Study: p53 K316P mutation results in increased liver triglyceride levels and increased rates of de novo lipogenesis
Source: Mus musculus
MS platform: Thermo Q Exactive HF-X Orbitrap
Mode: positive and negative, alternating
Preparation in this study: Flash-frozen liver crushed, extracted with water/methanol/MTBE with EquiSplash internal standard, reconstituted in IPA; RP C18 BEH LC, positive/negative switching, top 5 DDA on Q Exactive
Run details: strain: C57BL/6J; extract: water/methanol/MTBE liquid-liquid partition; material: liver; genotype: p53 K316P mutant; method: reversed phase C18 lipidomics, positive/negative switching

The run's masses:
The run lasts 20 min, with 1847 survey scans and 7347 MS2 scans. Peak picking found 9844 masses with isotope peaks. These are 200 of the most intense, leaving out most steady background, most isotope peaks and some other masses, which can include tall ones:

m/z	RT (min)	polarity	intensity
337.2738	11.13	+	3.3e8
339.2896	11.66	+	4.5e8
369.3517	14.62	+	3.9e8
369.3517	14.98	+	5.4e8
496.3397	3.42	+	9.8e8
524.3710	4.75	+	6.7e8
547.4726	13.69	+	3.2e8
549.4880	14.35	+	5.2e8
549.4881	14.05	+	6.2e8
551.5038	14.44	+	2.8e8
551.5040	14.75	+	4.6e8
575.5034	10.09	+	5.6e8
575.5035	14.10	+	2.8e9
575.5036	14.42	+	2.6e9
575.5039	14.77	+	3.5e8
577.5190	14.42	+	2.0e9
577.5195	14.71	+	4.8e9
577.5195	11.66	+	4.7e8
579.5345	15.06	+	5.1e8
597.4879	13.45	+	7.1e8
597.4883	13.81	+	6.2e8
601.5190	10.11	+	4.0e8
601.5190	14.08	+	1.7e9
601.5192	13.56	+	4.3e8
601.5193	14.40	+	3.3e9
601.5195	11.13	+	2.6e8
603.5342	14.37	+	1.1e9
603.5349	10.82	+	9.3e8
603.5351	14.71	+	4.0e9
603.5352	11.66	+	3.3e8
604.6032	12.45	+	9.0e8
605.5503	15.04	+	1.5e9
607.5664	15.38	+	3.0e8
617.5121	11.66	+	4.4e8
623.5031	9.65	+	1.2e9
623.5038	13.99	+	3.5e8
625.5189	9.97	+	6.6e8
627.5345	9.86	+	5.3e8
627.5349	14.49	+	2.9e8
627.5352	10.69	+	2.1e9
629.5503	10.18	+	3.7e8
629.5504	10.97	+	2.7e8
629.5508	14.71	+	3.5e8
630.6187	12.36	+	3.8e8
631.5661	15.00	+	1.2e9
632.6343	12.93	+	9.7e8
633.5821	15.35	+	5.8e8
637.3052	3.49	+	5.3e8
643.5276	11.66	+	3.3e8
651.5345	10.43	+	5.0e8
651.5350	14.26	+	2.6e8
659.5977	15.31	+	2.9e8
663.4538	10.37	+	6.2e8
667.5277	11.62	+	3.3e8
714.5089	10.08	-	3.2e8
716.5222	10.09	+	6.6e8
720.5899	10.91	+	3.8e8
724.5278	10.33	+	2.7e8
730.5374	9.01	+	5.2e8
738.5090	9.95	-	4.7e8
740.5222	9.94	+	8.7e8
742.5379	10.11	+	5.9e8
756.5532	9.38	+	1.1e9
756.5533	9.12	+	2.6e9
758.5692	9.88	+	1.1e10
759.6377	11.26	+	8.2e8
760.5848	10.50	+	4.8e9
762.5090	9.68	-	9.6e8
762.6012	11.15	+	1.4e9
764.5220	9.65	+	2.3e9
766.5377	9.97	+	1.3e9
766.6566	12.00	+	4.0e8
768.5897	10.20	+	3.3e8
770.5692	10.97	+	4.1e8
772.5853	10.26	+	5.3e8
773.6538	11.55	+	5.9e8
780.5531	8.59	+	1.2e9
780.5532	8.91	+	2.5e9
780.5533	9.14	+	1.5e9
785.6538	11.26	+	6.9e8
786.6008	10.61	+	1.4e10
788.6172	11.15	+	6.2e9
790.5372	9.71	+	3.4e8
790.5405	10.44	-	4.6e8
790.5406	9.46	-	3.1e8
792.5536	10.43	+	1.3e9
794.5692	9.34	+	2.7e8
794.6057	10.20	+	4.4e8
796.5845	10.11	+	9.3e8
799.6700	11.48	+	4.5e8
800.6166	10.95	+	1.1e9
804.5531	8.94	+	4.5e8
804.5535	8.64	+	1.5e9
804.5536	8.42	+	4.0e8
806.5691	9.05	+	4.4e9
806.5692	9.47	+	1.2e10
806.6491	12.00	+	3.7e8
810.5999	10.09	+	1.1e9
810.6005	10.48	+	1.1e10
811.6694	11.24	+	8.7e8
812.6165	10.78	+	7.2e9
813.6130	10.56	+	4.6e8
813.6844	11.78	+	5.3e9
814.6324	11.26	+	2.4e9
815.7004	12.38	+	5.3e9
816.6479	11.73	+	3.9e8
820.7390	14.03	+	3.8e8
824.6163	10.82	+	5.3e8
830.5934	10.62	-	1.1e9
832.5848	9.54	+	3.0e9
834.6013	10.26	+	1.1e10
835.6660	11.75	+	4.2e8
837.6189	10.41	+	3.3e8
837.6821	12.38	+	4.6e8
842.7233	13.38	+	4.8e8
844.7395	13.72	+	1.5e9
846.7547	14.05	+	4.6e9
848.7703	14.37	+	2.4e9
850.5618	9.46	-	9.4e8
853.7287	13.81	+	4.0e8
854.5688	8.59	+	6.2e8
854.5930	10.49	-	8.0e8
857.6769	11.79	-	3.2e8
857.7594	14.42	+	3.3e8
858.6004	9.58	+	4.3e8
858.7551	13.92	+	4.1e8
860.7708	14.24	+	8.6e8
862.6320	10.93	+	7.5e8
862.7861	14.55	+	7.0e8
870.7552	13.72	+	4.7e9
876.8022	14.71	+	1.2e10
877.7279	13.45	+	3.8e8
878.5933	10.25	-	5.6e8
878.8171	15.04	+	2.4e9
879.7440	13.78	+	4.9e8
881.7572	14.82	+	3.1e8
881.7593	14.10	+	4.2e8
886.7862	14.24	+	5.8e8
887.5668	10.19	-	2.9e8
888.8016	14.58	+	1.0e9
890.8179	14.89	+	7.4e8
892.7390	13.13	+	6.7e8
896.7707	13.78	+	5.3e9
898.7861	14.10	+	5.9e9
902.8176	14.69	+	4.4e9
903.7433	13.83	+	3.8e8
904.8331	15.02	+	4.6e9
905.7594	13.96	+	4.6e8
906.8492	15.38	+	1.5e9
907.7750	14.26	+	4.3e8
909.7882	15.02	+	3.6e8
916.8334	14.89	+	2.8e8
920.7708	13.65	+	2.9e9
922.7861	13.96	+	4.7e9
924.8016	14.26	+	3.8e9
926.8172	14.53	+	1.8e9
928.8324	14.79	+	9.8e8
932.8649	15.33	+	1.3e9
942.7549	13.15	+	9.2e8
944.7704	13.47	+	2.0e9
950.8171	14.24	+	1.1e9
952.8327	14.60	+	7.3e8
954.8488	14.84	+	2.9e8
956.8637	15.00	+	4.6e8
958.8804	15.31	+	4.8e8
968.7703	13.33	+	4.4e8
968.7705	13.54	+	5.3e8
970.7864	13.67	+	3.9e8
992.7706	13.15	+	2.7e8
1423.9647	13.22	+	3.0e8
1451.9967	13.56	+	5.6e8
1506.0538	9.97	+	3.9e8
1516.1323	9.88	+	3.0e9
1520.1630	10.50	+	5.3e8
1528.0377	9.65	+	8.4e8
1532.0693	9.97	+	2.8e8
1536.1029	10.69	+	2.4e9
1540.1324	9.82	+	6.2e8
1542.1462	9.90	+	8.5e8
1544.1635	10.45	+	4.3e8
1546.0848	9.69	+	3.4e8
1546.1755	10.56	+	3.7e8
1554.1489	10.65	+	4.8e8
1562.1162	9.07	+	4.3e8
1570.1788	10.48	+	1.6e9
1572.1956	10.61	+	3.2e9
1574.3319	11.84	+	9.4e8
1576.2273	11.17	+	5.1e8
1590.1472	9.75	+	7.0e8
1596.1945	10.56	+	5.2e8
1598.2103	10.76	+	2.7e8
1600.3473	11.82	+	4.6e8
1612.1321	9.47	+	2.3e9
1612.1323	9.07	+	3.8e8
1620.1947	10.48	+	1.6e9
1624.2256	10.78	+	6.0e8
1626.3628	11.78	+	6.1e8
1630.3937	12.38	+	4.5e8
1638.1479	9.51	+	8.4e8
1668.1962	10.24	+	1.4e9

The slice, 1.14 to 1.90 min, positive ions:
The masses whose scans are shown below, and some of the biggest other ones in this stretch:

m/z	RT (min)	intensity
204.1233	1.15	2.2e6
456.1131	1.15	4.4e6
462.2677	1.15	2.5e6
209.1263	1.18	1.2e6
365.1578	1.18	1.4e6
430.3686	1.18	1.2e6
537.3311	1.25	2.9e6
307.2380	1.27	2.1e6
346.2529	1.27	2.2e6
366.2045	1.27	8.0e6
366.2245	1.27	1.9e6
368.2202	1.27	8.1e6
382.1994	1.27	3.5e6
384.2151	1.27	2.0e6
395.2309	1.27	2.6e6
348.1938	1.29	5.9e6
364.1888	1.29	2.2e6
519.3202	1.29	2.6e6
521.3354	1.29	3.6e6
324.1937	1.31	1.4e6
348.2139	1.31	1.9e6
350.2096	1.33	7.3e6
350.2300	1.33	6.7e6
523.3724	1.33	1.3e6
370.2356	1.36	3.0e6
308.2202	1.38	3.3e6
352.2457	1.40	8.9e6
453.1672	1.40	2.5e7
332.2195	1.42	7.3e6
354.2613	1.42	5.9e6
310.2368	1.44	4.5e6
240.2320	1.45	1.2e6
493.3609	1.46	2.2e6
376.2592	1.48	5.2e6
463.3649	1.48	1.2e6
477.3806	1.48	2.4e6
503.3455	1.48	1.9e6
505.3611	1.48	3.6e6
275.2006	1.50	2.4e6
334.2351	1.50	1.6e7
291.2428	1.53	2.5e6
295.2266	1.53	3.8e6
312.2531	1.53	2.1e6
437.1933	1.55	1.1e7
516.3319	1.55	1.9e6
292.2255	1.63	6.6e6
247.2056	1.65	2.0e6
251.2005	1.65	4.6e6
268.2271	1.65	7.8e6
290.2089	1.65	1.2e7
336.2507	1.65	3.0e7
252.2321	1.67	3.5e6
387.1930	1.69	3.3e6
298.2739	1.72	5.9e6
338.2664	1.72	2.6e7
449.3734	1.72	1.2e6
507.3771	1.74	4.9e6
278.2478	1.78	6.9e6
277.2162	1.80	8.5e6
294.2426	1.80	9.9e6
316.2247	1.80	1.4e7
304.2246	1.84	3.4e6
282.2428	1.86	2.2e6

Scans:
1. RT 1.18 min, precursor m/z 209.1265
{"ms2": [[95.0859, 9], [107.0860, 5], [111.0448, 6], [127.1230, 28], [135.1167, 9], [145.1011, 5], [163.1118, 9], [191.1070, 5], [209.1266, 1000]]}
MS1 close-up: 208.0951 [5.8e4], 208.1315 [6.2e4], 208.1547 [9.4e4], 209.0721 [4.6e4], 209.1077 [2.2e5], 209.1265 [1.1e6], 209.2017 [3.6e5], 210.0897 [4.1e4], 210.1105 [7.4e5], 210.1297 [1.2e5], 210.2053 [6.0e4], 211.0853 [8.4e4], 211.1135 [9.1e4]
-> Low-mass fragments fit 135.1167 C10H15+, 127.1230 C7H15N2+, 95.0859 C7H11+. No confident formula. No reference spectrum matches.

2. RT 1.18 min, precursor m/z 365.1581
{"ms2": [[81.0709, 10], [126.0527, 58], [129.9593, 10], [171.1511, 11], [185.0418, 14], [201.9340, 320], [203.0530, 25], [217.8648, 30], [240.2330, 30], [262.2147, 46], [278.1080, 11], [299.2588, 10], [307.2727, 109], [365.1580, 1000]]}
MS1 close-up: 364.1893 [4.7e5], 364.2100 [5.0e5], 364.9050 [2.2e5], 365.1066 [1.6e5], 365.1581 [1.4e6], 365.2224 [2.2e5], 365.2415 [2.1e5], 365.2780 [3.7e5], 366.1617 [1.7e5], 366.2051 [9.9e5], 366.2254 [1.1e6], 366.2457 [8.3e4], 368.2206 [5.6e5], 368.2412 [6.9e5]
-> Tentative composition C17H26NaO7+. The call may need more than this one scan.

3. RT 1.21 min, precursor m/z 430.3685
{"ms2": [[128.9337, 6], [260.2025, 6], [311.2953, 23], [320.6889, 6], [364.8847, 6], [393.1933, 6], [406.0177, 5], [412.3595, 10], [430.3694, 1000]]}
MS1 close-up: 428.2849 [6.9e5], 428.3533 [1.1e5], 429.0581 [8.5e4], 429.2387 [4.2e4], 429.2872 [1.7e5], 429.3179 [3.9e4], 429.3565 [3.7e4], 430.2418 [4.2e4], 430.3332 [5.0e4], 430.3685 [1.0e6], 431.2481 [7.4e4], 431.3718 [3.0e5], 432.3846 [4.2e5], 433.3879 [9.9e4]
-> Composition C28H48NO2+; not identified further. A better scan would help confirm this.
Fragment ions: 260.2025 = C17H26NO+; 311.2953 = C20H39O2+; 412.3595 = C28H46NO+ (H2O lost); 430.3694 = precursor

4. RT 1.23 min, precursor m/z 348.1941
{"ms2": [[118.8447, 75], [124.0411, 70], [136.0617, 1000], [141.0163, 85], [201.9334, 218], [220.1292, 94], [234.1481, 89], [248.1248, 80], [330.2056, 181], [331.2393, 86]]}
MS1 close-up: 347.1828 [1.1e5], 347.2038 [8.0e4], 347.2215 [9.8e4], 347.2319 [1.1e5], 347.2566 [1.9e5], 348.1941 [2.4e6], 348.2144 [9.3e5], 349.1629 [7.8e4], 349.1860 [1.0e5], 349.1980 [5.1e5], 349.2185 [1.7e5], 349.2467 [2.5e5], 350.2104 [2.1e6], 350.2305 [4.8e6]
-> Composition C18H31KNO3+; not identified further. Another ion of the same compound would help confirm this.

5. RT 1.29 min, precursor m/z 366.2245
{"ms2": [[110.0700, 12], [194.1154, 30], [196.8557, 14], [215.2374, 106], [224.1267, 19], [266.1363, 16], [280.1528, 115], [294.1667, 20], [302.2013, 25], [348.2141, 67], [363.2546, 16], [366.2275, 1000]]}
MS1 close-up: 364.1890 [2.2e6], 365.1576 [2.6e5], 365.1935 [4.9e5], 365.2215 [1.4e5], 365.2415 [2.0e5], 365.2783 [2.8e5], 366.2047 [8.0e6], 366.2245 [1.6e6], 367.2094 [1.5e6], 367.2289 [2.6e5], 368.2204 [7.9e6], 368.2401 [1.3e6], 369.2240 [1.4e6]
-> C18H33NNaO5+; most likely C18H33NO5 as [M+Na]+. No structure assigned. A better scan would help confirm this. The spectrum may be mixed.
Fragment ions: 194.1154 = C9H17NNaO2+; 215.2374 = C14H31O+; 224.1267 = C10H19NNaO3+; 266.1363 = C12H21NNaO4+; 280.1528 = C13H23NNaO4+ (C5H10O lost); 366.2275 = precursor

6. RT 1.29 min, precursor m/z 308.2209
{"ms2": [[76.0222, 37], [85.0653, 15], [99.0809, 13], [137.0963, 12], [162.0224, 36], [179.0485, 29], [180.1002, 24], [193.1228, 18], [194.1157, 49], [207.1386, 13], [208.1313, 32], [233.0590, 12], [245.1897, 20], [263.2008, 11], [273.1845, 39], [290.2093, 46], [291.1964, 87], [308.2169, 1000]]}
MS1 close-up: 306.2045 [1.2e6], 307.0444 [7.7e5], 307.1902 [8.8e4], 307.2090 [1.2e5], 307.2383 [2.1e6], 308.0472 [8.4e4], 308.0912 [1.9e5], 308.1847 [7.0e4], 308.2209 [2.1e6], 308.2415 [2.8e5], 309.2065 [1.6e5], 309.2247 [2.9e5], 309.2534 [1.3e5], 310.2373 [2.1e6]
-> Losses from the precursor: NH3 to 291.1964, H2O + NH3 to 273.1845, CH3NO to 263.2008. Low-mass fragments fit 99.0809 C6H11O+, 85.0653 C5H9O+. No confident formula. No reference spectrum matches.

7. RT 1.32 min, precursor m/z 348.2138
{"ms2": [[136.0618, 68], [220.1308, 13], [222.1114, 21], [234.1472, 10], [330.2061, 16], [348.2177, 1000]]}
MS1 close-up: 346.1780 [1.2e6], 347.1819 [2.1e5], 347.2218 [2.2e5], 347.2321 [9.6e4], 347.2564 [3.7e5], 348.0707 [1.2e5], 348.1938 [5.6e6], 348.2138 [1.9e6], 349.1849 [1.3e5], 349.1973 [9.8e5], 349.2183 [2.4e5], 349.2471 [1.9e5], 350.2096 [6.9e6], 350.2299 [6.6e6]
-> Tentative composition C18H31NNaO4+. Another ion of the same compound would help confirm this. The spectrum may be mixed.
Fragment ions: 136.0618 = C4H10NO4+; 220.1308 = C11H19NNaO2+; 222.1114 = C10H17NNaO3+; 234.1472 = C12H21NNaO2+; 330.2061 = C18H29NNaO3+ (H2O lost); 348.2177 = precursor

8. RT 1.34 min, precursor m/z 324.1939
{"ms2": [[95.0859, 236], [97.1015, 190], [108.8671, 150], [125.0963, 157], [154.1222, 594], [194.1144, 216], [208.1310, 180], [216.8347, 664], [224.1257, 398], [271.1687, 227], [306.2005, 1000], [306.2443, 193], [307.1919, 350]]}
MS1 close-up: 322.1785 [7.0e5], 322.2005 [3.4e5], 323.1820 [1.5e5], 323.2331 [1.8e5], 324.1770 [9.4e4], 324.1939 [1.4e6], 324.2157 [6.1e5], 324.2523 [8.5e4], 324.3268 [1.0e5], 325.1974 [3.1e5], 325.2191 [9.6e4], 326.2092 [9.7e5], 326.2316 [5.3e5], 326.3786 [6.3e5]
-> Low-mass fragments fit 125.0963 C8H13O+, 97.1015 C7H13+, 95.0859 C7H11+. No confident formula. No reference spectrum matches.

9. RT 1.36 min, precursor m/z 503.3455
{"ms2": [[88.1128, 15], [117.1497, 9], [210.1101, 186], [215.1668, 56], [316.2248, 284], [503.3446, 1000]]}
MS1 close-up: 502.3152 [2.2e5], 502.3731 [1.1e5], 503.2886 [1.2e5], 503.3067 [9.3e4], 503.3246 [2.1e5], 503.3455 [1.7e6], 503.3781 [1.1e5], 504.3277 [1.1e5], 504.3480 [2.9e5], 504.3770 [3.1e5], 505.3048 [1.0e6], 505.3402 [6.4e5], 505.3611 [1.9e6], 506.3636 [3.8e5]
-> Low-mass fragments fit 88.1128 C5H14N+. Tentative formulas, best first: C24H47N4O7+ 0.31. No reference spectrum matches.

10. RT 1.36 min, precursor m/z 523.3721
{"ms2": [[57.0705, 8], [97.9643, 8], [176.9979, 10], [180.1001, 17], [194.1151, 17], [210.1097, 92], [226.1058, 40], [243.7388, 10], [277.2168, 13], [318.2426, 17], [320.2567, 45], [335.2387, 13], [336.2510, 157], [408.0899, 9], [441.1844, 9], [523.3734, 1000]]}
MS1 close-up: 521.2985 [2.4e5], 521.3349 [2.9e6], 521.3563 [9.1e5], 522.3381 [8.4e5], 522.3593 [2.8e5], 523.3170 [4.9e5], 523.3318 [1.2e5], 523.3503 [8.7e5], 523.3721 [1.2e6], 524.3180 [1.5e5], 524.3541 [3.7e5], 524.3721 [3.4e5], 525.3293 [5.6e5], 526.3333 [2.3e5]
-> Low-mass fragments fit 57.0705 C4H9+. Tentative formulas, best first: C27H52N2NaO6+ 0.11. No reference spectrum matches. The spectrum may be mixed.

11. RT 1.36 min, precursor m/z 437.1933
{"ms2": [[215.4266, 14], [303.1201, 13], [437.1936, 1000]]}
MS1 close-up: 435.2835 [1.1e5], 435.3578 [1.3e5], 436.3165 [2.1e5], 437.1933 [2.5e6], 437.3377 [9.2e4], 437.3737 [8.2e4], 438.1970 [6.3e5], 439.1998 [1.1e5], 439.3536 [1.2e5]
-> Tentative composition C24H30NaO6+. A better scan would help confirm this.

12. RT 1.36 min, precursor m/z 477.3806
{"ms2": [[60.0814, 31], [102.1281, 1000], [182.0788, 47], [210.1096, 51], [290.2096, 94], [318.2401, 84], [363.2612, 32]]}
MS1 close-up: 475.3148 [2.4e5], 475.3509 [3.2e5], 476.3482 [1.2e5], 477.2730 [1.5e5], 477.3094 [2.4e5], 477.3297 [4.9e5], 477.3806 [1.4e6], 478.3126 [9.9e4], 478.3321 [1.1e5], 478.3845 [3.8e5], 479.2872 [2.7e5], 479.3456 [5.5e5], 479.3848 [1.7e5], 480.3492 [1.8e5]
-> Low-mass fragments fit 102.1281 C6H16N+. Tentative formulas, best first: C27H49N4O3+ 0.09. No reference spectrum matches.

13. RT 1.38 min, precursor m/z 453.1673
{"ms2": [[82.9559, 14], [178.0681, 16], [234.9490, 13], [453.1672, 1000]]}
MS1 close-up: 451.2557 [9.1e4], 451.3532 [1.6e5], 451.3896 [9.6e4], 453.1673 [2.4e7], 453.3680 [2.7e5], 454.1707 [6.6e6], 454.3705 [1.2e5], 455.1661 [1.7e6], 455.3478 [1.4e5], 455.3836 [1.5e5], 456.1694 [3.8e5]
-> Tentative composition C24H30KO6+. Another ion of the same compound would help confirm this.

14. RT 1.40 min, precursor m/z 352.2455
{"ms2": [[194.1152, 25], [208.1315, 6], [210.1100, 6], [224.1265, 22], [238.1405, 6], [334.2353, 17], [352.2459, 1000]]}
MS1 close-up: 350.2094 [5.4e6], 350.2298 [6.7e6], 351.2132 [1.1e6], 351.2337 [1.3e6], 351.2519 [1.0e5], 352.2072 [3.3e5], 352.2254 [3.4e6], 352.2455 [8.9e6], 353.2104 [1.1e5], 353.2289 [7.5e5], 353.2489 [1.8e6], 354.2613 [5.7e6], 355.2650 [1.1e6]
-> Tentative composition C18H35NNaO4+. Another ion of the same compound would help confirm this.
Fragment ions: 194.1152 = C9H17NNaO2+; 208.1315 = C10H19NNaO2+; 210.1100 = C9H17NNaO3+; 224.1265 = C10H19NNaO3+; 334.2353 = C18H33NNaO3+ (H2O lost); 352.2459 = precursor

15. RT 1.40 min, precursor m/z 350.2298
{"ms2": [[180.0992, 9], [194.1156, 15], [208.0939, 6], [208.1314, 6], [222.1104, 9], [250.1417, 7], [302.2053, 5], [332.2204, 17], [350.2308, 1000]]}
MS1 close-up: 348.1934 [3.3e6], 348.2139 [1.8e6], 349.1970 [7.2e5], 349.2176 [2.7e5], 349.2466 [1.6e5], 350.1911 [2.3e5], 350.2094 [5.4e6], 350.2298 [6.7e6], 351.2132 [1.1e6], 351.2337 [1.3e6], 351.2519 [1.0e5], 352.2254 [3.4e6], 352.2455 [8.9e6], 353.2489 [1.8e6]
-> Tentative composition C18H33NNaO4+. A better scan would help confirm this.
Fragment ions: 180.0992 = C8H15NNaO2+; 194.1156 = C9H17NNaO2+; 208.1314 = C10H19NNaO2+; 222.1104 = C10H17NNaO3+; 250.1417 = C12H21NNaO3+; 332.2204 = C18H31NNaO3+ (H2O lost); 350.2308 = precursor

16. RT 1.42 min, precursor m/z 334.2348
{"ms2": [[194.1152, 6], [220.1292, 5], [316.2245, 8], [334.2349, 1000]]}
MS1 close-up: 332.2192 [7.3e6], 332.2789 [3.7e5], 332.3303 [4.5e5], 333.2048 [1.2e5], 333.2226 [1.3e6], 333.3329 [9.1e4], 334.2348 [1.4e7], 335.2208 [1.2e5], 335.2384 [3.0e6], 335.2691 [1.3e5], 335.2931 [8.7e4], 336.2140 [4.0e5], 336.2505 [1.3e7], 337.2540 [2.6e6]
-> Tentative composition C18H33NNaO3+. A better scan would help confirm this.

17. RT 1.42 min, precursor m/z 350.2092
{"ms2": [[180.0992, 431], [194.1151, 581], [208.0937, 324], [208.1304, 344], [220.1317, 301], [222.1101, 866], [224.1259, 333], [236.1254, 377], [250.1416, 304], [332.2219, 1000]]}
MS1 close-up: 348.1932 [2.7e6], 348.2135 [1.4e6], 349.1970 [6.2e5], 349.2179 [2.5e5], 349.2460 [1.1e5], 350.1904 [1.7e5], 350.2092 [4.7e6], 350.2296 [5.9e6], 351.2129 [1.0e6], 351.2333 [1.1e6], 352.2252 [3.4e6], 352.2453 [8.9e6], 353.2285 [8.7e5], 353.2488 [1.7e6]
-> Tentative composition C18H33KNO3+. Another ion of the same compound would help confirm this. The spectrum may be mixed.

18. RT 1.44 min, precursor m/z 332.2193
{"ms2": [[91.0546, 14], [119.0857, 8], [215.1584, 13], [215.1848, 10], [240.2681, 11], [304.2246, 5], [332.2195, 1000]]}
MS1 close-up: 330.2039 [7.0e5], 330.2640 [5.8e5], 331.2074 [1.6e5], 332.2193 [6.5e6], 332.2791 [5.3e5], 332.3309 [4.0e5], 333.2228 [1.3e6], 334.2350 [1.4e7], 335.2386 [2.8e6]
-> Composition C18H31NNaO3+; not identified further. Another ion of the same compound would help confirm this.

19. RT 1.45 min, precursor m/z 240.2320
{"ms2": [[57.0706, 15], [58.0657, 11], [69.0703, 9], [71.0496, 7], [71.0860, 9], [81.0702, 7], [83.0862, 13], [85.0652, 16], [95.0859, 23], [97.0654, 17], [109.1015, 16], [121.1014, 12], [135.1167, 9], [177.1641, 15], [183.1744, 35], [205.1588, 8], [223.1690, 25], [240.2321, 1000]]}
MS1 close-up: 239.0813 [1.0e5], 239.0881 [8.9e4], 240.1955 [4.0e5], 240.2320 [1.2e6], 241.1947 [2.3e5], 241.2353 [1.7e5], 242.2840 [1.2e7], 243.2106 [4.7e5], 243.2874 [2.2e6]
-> Tentative composition C15H30NO+.
Fragment ions: 57.0706 = C4H9+; 58.0657 = C3H8N+; 69.0703 = C5H9+; 71.0496 = C4H7O+; 71.0860 = C5H11+; 81.0702 = C6H9+; 83.0862 = C6H11+; 85.0652 = C5H9O+; 95.0859 = C7H11+; 97.0654 = C6H9O+; 109.1015 = C8H13+; 121.1014 = C9H13+; 177.1641 = C13H21+; 183.1744 = C12H23O+ (C3H7N lost); 240.2321 = precursor

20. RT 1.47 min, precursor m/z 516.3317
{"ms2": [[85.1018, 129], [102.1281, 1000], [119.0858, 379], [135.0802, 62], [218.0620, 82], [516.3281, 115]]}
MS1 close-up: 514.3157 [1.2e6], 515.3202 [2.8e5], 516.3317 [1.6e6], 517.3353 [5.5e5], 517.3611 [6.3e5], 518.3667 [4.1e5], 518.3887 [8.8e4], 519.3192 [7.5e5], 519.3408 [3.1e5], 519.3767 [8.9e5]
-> Low-mass fragments fit 119.0858 C9H11+, 102.1281 C6H16N+, 85.1018 C6H13+. No confident formula. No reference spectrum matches.

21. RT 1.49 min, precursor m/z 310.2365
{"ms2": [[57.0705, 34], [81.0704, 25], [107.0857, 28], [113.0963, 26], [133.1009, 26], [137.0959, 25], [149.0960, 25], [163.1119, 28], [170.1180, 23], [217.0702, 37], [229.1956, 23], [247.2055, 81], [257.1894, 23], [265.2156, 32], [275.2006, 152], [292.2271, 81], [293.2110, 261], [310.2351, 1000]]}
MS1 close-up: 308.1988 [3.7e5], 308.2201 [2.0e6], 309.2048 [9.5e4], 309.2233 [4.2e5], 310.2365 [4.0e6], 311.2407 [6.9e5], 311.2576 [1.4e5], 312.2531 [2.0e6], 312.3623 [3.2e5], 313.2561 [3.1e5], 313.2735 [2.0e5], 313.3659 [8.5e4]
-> Losses from the precursor: NH3 to 293.2110, H2O to 292.2271, H2O + NH3 to 275.2006, CH3NO to 265.2156. Low-mass fragments fit 170.1180 C9H16NO2+, 113.0963 C7H13O+, 107.0857 C8H11+, 81.0704 C6H9+, 57.0705 C4H9+. No confident formula. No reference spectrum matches.

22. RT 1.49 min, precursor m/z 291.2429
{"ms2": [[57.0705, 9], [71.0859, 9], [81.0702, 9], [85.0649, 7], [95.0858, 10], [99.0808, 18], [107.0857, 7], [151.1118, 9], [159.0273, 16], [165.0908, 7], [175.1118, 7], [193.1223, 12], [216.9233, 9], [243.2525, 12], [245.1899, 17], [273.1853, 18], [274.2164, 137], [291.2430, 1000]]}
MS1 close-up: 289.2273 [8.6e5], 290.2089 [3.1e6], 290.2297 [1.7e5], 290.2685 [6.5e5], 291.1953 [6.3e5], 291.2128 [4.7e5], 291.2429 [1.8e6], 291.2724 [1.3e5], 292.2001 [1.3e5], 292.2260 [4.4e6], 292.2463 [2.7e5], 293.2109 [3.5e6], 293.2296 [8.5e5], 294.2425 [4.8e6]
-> Losses from the precursor: NH3 to 274.2164. Low-mass fragments fit 107.0857 C8H11+, 99.0808 C6H11O+, 95.0858 C7H11+, 85.0649 C5H9O+, 81.0702 C6H9+, 71.0859 C5H11+, 57.0705 C4H9+. No confident formula. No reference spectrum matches.

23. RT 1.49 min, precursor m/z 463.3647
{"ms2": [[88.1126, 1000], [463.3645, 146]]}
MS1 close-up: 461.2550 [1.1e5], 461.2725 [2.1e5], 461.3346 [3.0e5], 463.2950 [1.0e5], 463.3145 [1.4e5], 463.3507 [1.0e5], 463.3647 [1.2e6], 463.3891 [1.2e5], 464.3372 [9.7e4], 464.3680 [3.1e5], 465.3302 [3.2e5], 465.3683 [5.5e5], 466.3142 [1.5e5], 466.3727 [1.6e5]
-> Low-mass fragments fit 88.1126 C5H14N+. Tentative formulas, best first: C26H47N4O3+ 0.48. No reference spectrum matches.

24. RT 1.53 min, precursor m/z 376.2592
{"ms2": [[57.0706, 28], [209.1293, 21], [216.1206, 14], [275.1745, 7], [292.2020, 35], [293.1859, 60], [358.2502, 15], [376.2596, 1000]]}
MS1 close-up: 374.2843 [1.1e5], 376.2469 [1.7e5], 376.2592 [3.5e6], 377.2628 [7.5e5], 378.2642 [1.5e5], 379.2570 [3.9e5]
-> [M+H]+ of C21H33N3O3; best candidate, uncertain: CC(C)(C)C(=O)Nc1cc(NC(=O)C(C)(C)C)cc(NC(=O)C(C)(C)C)c1.
Chance of each structure for C21H33N3O3 [M+H]+: CC(C)(C)C(=O)Nc1cc(NC(=O)C(C)(C)C)cc(NC(=O)C(C)(C)C)c1 (0.61); N-[3,5-bis(2-methylbutanoylamino)phenyl]-2-methylbutanamide, CCC(C)C(=O)Nc1cc(NC(=O)C(C)CC)cc(NC(=O)C(C)CC)c1 (0.06); CC(C)(C)C(=O)Nc1cccc(NC(=O)C(C)(C)C)c1NC(=O)C(C)(C)C (0.04); not listed (0.29)
Fragment ions: 57.0706 = C4H9+; 209.1293 = C11H17N2O2+; 292.2020 = C16H26N3O2+ (C5H8O lost); 293.1859 = C16H25N2O3+ (C5H9N lost); 358.2502 = C21H32N3O2+ (H2O lost); 376.2596 = precursor

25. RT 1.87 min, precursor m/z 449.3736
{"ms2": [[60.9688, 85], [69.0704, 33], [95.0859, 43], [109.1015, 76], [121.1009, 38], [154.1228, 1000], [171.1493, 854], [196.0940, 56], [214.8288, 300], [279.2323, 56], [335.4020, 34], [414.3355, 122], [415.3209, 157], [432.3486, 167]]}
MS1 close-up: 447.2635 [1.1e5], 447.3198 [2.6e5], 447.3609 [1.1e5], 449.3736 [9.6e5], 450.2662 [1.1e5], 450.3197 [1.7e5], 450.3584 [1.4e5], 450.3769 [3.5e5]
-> Tentative composition C27H49N2O3+.
Fragment ions: 95.0859 = C7H11+; 109.1015 = C8H13+; 154.1228 = C9H16NO+; 171.1493 = C9H19N2O+; 279.2323 = C18H31O2+; 432.3486 = C27H46NO3+ (NH3 lost)

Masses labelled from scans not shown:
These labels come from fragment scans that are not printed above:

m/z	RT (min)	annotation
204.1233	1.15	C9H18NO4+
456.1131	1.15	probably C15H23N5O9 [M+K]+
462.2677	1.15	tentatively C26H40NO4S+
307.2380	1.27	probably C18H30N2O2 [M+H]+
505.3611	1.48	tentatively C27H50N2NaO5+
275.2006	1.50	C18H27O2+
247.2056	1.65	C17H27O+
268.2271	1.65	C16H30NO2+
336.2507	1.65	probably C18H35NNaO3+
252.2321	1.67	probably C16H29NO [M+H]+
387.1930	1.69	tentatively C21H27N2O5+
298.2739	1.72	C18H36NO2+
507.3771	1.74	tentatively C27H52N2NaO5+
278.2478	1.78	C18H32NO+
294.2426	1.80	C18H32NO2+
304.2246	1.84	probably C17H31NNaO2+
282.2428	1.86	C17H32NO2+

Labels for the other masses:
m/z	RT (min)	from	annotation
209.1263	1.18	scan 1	unlabelled
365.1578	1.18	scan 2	tentatively C17H26NaO7+
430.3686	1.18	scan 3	probably C28H48NO2+
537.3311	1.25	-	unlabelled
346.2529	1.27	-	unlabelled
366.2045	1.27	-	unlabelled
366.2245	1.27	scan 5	probably C18H33NO5 [M+Na]+ (the spectrum may be mixed)
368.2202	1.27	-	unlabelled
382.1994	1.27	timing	probably [M+K]+ of the molecule that gives 366.2245 (C18H33NO5)
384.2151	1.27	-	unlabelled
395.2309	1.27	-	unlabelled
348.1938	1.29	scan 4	probably C18H31KNO3+
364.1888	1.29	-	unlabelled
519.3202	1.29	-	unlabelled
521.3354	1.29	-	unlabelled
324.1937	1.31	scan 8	unlabelled
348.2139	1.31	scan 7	tentatively C18H31NNaO4+ (the spectrum may be mixed)
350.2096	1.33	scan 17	tentatively C18H33KNO3+ (the spectrum may be mixed)
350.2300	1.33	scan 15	tentatively C18H33NNaO4+
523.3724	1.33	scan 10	unlabelled
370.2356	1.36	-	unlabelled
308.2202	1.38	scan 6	unlabelled
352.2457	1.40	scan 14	tentatively C18H35NNaO4+
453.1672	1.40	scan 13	tentatively C24H30KO6+
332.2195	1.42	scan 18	probably C18H31NNaO3+
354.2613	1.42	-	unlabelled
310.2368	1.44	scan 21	unlabelled
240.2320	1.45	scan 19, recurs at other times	tentatively C15H30NO+ (perhaps background, or a peak's tail)
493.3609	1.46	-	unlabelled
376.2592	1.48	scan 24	tentatively CC(C)(C)C(=O)Nc1cc(NC(=O)C(C)(C)C)cc(NC(=O)C(C)(C)C)c1, C21H33N3O3 [M+H]+, usually a lab contaminant
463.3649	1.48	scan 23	unlabelled
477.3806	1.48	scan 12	unlabelled
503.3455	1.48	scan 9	unlabelled
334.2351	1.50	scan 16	tentatively C18H33NNaO3+
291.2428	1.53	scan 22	unlabelled
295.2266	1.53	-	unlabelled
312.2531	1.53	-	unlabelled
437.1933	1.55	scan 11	tentatively C24H30NaO6+
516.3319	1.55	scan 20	unlabelled
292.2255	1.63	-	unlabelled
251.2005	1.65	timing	probably [M+H-NH3]+ of the molecule that gives 268.2271 (C16H29NO2)
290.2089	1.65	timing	probably [M+Na]+ of the molecule that gives 268.2271 (C16H29NO2)
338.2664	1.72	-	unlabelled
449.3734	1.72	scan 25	tentatively C27H49N2O3+
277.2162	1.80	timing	probably [M+H-NH3]+ of the molecule that gives 294.2426 (C18H31NO2)
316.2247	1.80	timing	probably [M+Na]+ of the molecule that gives 294.2426 (C18H31NO2)

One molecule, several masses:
- At 1.27 min, 2 masses probably come from one molecule, C18H33NO5: 366.2245 [M+Na]+ and 382.1994 [M+K]+.
- At 1.65 min, 3 masses probably come from one molecule, C16H29NO2: 268.2271 [M+H]+, 290.2089 [M+Na]+ and 251.2005 [M+H-NH3]+.
- At 1.80 min, 3 masses probably come from one molecule, C18H31NO2: 294.2426 [M+H]+, 316.2247 [M+Na]+ and 277.2162 [M+H-NH3]+.